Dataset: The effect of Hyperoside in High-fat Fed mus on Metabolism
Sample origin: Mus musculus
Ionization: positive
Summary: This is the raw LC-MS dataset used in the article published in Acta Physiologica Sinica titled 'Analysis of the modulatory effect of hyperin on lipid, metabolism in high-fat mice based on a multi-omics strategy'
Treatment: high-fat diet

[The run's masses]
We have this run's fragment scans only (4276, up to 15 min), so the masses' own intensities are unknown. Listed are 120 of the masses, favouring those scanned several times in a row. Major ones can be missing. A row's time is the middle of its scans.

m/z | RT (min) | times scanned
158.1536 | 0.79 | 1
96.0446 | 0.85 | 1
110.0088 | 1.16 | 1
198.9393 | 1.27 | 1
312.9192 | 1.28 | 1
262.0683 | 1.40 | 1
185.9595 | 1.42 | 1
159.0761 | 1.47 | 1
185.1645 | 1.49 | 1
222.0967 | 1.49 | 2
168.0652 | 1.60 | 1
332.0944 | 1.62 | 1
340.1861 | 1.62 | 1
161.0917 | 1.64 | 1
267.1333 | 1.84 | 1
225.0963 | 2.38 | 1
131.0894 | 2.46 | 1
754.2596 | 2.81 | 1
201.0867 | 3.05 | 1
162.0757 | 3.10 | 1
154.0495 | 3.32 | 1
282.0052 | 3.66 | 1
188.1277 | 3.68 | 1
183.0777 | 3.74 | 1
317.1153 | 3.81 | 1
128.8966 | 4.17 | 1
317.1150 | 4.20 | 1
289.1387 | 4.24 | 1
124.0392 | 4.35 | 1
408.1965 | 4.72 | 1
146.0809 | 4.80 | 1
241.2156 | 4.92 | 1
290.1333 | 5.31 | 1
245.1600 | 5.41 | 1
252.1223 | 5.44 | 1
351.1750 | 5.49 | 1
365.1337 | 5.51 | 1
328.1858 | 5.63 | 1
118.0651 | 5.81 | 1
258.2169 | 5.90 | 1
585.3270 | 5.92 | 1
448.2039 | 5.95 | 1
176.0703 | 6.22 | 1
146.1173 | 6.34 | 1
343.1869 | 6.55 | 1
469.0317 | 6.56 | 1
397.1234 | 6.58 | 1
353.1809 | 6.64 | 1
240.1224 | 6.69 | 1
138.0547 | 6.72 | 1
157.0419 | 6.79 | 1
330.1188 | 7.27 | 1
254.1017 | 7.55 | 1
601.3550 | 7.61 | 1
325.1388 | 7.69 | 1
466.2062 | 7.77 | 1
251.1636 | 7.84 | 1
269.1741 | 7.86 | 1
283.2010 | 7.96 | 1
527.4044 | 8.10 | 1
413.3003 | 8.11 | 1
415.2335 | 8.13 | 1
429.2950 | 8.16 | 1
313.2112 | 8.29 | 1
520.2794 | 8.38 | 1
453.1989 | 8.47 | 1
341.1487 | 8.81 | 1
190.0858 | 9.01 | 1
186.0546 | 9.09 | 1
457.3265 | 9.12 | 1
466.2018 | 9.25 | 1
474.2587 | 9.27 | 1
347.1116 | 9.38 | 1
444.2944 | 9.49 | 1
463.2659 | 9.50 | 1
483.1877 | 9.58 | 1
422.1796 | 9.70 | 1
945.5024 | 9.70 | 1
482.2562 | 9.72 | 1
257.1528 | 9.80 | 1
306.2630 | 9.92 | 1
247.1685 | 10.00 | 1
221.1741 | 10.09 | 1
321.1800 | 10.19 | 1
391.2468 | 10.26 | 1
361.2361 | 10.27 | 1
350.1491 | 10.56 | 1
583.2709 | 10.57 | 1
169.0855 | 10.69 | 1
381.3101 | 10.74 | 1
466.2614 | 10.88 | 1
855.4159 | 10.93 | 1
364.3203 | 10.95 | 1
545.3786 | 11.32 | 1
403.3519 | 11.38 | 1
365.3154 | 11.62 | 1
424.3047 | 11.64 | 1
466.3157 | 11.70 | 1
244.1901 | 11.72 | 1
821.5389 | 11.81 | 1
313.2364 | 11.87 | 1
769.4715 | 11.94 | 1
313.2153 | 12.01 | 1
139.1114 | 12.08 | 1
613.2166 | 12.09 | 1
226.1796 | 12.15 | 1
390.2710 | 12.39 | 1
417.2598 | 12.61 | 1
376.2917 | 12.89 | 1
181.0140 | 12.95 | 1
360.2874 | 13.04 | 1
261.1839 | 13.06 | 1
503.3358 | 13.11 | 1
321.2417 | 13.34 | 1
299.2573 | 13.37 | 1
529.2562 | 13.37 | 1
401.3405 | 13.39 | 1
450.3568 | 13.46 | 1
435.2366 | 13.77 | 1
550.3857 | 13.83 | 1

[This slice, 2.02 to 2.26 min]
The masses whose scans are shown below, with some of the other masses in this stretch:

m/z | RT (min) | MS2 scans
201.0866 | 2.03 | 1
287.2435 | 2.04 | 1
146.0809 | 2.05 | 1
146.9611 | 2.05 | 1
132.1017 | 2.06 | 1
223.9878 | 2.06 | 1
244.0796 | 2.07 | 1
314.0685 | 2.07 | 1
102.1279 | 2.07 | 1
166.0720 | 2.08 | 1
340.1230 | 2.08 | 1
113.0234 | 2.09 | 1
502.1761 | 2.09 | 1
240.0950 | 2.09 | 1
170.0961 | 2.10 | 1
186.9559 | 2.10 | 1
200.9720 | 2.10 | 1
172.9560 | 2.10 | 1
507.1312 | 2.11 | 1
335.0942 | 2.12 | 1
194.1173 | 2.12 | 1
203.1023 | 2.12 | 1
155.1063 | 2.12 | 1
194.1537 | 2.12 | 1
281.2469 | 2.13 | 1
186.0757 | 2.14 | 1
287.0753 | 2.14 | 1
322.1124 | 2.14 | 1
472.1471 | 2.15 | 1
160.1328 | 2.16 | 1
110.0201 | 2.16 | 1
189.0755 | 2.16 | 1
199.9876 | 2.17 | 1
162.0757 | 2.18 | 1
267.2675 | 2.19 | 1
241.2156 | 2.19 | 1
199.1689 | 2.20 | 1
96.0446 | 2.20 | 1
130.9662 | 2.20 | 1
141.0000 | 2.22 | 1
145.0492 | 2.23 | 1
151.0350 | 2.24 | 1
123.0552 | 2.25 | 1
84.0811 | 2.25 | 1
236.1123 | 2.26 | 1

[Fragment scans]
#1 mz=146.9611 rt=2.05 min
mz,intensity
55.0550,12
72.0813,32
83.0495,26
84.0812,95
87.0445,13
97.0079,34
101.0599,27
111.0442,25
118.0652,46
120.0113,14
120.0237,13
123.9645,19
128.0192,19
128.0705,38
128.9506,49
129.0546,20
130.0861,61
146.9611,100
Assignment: Neutral losses: H2O to 128.9506.

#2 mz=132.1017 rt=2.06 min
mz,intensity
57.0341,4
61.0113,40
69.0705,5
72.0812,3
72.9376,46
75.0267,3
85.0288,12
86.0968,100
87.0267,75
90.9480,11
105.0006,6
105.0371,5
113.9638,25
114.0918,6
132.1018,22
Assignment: [M+H]+ of C6H13NO2; a weak lead is Leucine, CC(C)CC(N)C(=O)O or something close to it. Some main peaks are unassigned, so the spectrum may be mixed.

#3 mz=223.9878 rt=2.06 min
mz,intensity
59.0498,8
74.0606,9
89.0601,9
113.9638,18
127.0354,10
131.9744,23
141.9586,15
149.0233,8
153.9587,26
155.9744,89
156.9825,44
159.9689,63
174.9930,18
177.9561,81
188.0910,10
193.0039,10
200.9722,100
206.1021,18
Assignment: Reads as inorganic or metal-containing ion.

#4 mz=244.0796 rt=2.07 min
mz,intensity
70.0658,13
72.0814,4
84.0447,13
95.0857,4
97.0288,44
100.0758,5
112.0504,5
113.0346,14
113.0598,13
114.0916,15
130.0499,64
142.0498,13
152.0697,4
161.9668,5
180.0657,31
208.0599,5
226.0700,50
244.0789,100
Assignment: Neutral losses: H2O to 226.0700. Low-mass fragments fit 142.0498 C6H8NO3+, 130.0499 C5H8NO3+, 114.0916 C6H12NO+, 113.0598 C6H9O2+, 113.0346 C4H5N2O2+, 112.0504 C4H6N3O+, 100.0758 C5H10NO+, 84.0447 C4H6NO+. Commonly read as 84.0447 (glutamate or glutamine fragment), though other structures fit.

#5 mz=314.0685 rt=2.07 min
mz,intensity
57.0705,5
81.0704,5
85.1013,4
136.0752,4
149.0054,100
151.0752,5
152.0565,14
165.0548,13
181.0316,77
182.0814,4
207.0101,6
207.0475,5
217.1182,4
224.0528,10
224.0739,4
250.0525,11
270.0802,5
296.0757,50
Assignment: Ion formula probably C13H16NO6S+.
Peaks: 270.0802 = C12H16NO4S+ (CO2 lost); 250.0525 = C12H12NO3S+ (CH2O2 + H2O lost); 224.0739 = C11H14NO2S+ (C2H2O4 lost); 207.0475 = C11H11O2S+; 207.0101 = C10H7O3S+; 182.0814 = C9H12NO3+; 181.0316 = C9H9O2S+; 165.0548 = C9H9O3+; 151.0752 = C9H11O2+; 149.0054 = C8H5OS+; 81.0704 = C6H9+; 57.0705 = C4H9+

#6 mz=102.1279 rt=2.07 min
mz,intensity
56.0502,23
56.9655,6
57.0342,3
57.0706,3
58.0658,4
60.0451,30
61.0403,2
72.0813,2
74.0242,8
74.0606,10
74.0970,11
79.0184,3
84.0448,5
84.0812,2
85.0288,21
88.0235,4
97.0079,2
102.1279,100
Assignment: C6H16N+; most likely C6H15N as [M+H]+. No structure assigned.

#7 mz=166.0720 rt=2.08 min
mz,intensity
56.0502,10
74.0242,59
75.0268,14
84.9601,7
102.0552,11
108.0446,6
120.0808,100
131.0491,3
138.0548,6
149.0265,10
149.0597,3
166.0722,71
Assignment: Ion formula probably C6H8N5O+. This spectrum alone may not be enough to confirm it. Some main peaks are unassigned, so the spectrum may be mixed.

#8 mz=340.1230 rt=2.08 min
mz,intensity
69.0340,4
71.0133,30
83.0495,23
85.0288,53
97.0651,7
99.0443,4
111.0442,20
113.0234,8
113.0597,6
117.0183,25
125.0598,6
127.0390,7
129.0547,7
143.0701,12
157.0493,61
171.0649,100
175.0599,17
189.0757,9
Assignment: C12H22NO10+; most likely C12H18O10 as [M+NH4]+. No structure assigned.
Candidates for C12H18O10 [M+NH4]+, with the chance of each: Lepidimoic acid, CC1OC(O)C(OC2OC(C(=O)O)=CC(O)C2O)C(O)C1O: 0.17; CC(O)C(O)C(O)C(C=O)OC1OC(C(=O)O)=CC(O)C1O: 0.03; not listed: 0.80
Peaks: 189.0757 = C8H13O5+; 175.0599 = C7H11O5+; 171.0649 = C8H11O4+; 157.0493 = C7H9O4+; 143.0701 = C7H11O3+; 129.0547 = C6H9O3+; 127.0390 = C6H7O3+; 125.0598 = C7H9O2+; 117.0183 = C4H5O4+; 113.0597 = C6H9O2+; 113.0234 = C5H5O3+; 111.0442 = C6H7O2+; 99.0443 = C5H7O2+; 97.0651 = C6H9O+; 85.0288 = C4H5O2+; 83.0495 = C5H7O+; 71.0133 = C3H3O2+

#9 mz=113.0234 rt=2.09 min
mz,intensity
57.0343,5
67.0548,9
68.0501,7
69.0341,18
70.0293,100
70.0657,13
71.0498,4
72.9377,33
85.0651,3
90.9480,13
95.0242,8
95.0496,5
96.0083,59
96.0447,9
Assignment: Neutral losses: CO2 to 69.0341.

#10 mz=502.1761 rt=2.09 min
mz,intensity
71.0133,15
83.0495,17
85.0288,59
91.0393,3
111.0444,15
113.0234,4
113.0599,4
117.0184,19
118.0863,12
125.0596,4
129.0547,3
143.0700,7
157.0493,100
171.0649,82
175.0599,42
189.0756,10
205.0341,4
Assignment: Ion formula probably C18H32NO15+.
Peaks: 205.0341 = C7H9O7+; 189.0756 = C8H13O5+; 175.0599 = C7H11O5+; 171.0649 = C8H11O4+; 157.0493 = C7H9O4+; 143.0700 = C7H11O3+; 117.0184 = C4H5O4+; 113.0599 = C6H9O2+; 111.0444 = C6H7O2+; 85.0288 = C4H5O2+; 83.0495 = C5H7O+; 71.0133 = C3H3O2+

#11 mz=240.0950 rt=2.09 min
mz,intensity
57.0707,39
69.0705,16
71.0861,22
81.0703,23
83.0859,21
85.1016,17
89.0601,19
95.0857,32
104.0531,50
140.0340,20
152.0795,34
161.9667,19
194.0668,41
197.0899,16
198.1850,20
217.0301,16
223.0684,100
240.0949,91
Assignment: Neutral losses: NH3 to 223.0684, HNCO to 197.0899. Low-mass fragments fit 89.0601 C4H9O2+. Commonly read as 89.0601 (polyethylene glycol unit), though other structures fit.

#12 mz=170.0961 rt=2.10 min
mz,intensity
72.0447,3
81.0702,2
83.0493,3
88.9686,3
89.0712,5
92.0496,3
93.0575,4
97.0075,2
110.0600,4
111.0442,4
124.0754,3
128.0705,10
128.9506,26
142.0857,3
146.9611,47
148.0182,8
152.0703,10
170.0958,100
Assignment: Ion formula probably C12H12N+.

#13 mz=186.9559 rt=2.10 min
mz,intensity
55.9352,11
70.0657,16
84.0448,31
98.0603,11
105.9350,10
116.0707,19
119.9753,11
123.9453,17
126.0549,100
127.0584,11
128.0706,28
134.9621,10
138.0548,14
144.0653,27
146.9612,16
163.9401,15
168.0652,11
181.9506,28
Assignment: Reads as iron adduct ion (FeC4H5NO4+).

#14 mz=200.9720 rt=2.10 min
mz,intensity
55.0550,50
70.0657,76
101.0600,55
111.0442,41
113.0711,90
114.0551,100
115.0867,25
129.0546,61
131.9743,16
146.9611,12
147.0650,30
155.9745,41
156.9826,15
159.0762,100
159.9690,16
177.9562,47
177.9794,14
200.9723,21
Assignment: Neutral losses: CO2 to 156.9826.

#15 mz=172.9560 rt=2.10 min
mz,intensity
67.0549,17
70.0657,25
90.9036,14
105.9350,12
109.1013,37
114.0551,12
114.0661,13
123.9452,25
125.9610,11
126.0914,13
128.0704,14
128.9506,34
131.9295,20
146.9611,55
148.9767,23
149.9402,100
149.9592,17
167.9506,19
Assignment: Reads as inorganic or metal-containing ion.

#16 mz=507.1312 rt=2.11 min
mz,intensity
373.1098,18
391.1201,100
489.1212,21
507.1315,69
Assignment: Ion formula probably C18H28NaO15+.
Peaks: 507.1315 = C18H28NaO15+ (precursor); 489.1212 = C18H26NaO14+ (H2O lost); 391.1201 = C14H24NaO11+; 373.1098 = C14H22NaO10+

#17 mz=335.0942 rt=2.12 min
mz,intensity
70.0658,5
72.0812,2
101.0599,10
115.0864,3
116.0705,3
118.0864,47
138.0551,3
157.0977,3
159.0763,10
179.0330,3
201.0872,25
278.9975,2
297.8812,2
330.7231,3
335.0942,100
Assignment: Low-mass fragments fit 159.0763 C6H11N2O3+, 118.0864 C5H12NO2+, 116.0705 C5H10NO2+, 115.0864 C5H11N2O+, 101.0599 C5H9O2+.

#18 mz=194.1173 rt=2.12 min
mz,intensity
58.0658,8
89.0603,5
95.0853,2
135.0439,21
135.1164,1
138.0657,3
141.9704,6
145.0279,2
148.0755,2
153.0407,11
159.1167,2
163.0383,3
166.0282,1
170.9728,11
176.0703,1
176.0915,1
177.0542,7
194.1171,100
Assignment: C11H16NO2+; most likely C11H15NO2 as [M+H]+. No structure assigned.

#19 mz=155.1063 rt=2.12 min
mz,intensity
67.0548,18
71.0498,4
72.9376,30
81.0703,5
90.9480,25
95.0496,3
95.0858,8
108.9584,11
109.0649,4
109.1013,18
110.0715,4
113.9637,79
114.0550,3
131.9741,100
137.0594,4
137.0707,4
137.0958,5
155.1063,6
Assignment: C9H15O2+; most likely C9H14O2 as [M+H]+. No structure assigned. Some main peaks are unassigned, so the spectrum may be mixed.

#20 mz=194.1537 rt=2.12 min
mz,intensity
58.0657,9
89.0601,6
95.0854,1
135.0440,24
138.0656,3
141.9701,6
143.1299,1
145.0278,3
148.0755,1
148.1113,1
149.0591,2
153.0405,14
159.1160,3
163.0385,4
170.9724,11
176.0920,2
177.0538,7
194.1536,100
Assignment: Ion formula probably C12H20NO+. This spectrum alone may not be enough to confirm it.

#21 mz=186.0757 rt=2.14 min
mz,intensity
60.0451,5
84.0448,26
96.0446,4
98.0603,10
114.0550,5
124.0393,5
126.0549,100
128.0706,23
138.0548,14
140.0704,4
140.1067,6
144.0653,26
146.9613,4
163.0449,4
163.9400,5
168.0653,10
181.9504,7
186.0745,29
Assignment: The ion is C8H12NO4+.
Peaks: 186.0745 = C8H12NO4+ (precursor); 168.0653 = C8H10NO3+ (H2O lost); 144.0653 = C6H10NO3+ (C2H2O lost); 140.0704 = C7H10NO2+ (CH2O2 lost); 138.0548 = C7H8NO2+ (CH4O2 lost); 128.0706 = C6H10NO2+ (C2H2O2 lost); 126.0549 = C6H8NO2+ (C2H4O2 lost); 124.0393 = C6H6NO2+ (C2H6O2 lost); 114.0550 = C5H8NO2+ (C3H4O2 lost); 98.0603 = C5H8NO+ (C3H4O3 lost); 96.0446 = C5H6NO+ (C3H6O3 lost); 84.0448 = C4H6NO+; 60.0451 = C2H6NO+

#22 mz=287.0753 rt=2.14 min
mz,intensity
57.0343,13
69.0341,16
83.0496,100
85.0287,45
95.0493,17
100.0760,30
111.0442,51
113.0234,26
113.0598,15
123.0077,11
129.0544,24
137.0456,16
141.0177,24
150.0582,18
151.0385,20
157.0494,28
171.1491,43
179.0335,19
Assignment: Ion formula probably C12H15O8+.
Peaks: 179.0335 = C9H7O4+; 157.0494 = C7H9O4+; 151.0385 = C8H7O3+; 141.0177 = C6H5O4+; 129.0544 = C6H9O3+; 113.0598 = C6H9O2+; 113.0234 = C5H5O3+; 111.0442 = C6H7O2+; 95.0493 = C6H7O+; 85.0287 = C4H5O2+; 83.0496 = C5H7O+; 69.0341 = C4H5O+; 57.0343 = C3H5O+

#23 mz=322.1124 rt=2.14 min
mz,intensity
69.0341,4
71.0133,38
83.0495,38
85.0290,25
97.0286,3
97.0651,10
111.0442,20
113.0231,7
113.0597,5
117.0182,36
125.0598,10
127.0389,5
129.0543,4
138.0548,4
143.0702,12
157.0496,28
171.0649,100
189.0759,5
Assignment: C12H20NO9+; most likely C12H16O9 as [M+NH4]+. No structure assigned.
Peaks: 189.0759 = C8H13O5+; 171.0649 = C8H11O4+; 157.0496 = C7H9O4+; 143.0702 = C7H11O3+; 129.0543 = C6H9O3+; 127.0389 = C6H7O3+; 125.0598 = C7H9O2+; 117.0182 = C4H5O4+; 113.0597 = C6H9O2+; 113.0231 = C5H5O3+; 111.0442 = C6H7O2+; 97.0651 = C6H9O+; 85.0290 = C4H5O2+; 83.0495 = C5H7O+; 71.0133 = C3H3O2+

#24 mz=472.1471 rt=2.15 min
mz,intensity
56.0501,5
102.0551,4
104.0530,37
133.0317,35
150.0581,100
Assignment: Ranked ion formulas (unconfirmed): C17H30NO12S+ 0.34.

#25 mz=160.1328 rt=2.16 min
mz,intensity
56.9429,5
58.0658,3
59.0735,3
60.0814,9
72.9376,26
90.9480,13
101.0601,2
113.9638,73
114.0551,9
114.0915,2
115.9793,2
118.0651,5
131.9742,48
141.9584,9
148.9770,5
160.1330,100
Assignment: Ion formula probably C8H18NO2+. Some main peaks are unassigned, so the spectrum may be mixed.

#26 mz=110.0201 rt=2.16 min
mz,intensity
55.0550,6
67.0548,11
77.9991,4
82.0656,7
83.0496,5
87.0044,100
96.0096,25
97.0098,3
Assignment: Unassigned.

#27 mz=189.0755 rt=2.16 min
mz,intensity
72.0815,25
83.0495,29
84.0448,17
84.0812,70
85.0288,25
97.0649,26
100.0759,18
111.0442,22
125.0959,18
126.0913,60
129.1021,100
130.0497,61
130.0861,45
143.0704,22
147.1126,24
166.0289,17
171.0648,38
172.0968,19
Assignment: Neutral losses: H2O to 171.0648, CH2O2 to 143.0704. Low-mass fragments fit 143.0704 C7H11O3+, 130.0497 C5H8NO3+, 126.0913 C7H12NO+, 111.0442 C6H7O2+, 97.0649 C6H9O+, 85.0288 C4H5O2+, 84.0812 C5H10N+, 84.0448 C4H6NO+, 83.0495 C5H7O+. Commonly read as 84.0812 (lysine or pipecolate immonium), 84.0448 (glutamate or glutamine fragment), though other structures fit.

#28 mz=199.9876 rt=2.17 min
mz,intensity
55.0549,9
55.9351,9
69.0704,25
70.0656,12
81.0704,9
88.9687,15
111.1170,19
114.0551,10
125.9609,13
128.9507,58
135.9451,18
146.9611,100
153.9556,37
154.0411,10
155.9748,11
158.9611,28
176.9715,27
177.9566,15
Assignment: Unassigned.

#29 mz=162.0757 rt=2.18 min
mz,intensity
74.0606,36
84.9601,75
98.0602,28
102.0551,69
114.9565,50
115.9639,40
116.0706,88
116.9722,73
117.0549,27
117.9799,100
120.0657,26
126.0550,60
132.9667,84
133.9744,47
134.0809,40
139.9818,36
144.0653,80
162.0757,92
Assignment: C6H12NO4+; most likely C6H11NO4 as [M+H]+. No structure assigned.

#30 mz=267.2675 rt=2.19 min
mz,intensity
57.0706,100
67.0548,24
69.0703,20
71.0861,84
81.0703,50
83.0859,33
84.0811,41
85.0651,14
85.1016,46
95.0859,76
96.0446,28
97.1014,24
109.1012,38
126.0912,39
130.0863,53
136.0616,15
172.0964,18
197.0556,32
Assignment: Low-mass fragments fit 109.1012 C8H13+, 97.1014 C7H13+, 95.0859 C7H11+, 85.1016 C6H13+, 85.0651 C5H9O+, 83.0859 C6H11+, 81.0703 C6H9+, 69.0703 C5H9+.

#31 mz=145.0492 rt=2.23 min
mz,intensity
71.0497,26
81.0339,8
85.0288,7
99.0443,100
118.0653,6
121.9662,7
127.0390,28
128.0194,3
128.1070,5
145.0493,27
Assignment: The ion is C6H9O4+.
Peaks: 145.0493 = C6H9O4+ (precursor); 127.0390 = C6H7O3+ (H2O lost); 99.0443 = C5H7O2+ (CH2O2 lost); 85.0288 = C4H5O2+ (C2H4O2 lost); 81.0339 = C5H5O+ (CH2O2 + H2O lost); 71.0497 = C4H7O+ (C2H2O3 lost)

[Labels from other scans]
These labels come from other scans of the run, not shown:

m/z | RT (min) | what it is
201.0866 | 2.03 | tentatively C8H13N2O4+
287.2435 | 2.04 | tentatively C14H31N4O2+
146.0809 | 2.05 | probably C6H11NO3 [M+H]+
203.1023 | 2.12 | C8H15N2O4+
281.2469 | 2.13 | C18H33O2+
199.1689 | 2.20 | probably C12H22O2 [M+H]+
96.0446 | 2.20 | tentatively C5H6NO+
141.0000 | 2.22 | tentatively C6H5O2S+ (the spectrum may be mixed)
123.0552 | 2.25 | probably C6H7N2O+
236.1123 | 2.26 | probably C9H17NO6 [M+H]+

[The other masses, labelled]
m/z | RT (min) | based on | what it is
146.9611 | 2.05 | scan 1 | not assigned
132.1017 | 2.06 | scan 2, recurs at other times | tentatively Leucine or an isomer, C6H13NO2 [M+H]+ (the spectrum may be mixed) (perhaps background, or a peak's tail)
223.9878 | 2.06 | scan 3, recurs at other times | probably an inorganic or metal-containing ion (perhaps background, or a peak's tail)
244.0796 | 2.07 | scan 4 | not assigned
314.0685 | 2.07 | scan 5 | tentatively C13H16NO6S+
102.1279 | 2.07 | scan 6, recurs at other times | probably C6H15N [M+H]+ (perhaps background, or a peak's tail)
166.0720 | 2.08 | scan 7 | tentatively C6H8N5O+ (the spectrum may be mixed)
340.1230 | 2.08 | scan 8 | probably C12H18O10 [M+NH4]+
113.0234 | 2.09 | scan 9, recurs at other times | not assigned (perhaps background, or a peak's tail)
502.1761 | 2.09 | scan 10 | tentatively C18H32NO15+
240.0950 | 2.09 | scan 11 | not assigned
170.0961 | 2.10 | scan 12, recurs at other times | tentatively C12H12N+ (perhaps background, or a peak's tail)
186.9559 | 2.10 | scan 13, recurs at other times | probably an iron adduct ion (perhaps background, or a peak's tail)
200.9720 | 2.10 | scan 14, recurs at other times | not assigned (perhaps background, or a peak's tail)
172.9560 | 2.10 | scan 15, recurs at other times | probably an inorganic or metal-containing ion (perhaps background, or a peak's tail)
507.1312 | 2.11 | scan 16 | tentatively C18H28NaO15+
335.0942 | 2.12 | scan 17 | not assigned
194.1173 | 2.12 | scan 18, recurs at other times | probably C11H15NO2 [M+H]+ (perhaps background, or a peak's tail)
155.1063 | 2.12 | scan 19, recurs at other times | probably C9H14O2 [M+H]+ (the spectrum may be mixed) (perhaps background, or a peak's tail)
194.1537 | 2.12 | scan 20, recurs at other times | tentatively C12H20NO+ (perhaps background, or a peak's tail)
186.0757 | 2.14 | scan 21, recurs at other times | C8H12NO4+ (perhaps background, or a peak's tail)
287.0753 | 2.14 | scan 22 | tentatively C12H15O8+
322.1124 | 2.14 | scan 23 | probably C12H16O9 [M+NH4]+
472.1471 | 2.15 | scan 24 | not assigned
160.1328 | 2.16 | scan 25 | tentatively C8H18NO2+ (the spectrum may be mixed)
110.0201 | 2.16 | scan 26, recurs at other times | not assigned (perhaps background, or a peak's tail)
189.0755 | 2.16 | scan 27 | not assigned
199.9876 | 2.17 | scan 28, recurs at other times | not assigned (perhaps background, or a peak's tail)
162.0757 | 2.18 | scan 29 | probably C6H11NO4 [M+H]+
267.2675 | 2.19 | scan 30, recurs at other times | not assigned (perhaps background, or a peak's tail)
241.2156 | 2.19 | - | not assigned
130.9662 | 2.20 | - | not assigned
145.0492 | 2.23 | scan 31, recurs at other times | C6H9O4+ (perhaps background, or a peak's tail)
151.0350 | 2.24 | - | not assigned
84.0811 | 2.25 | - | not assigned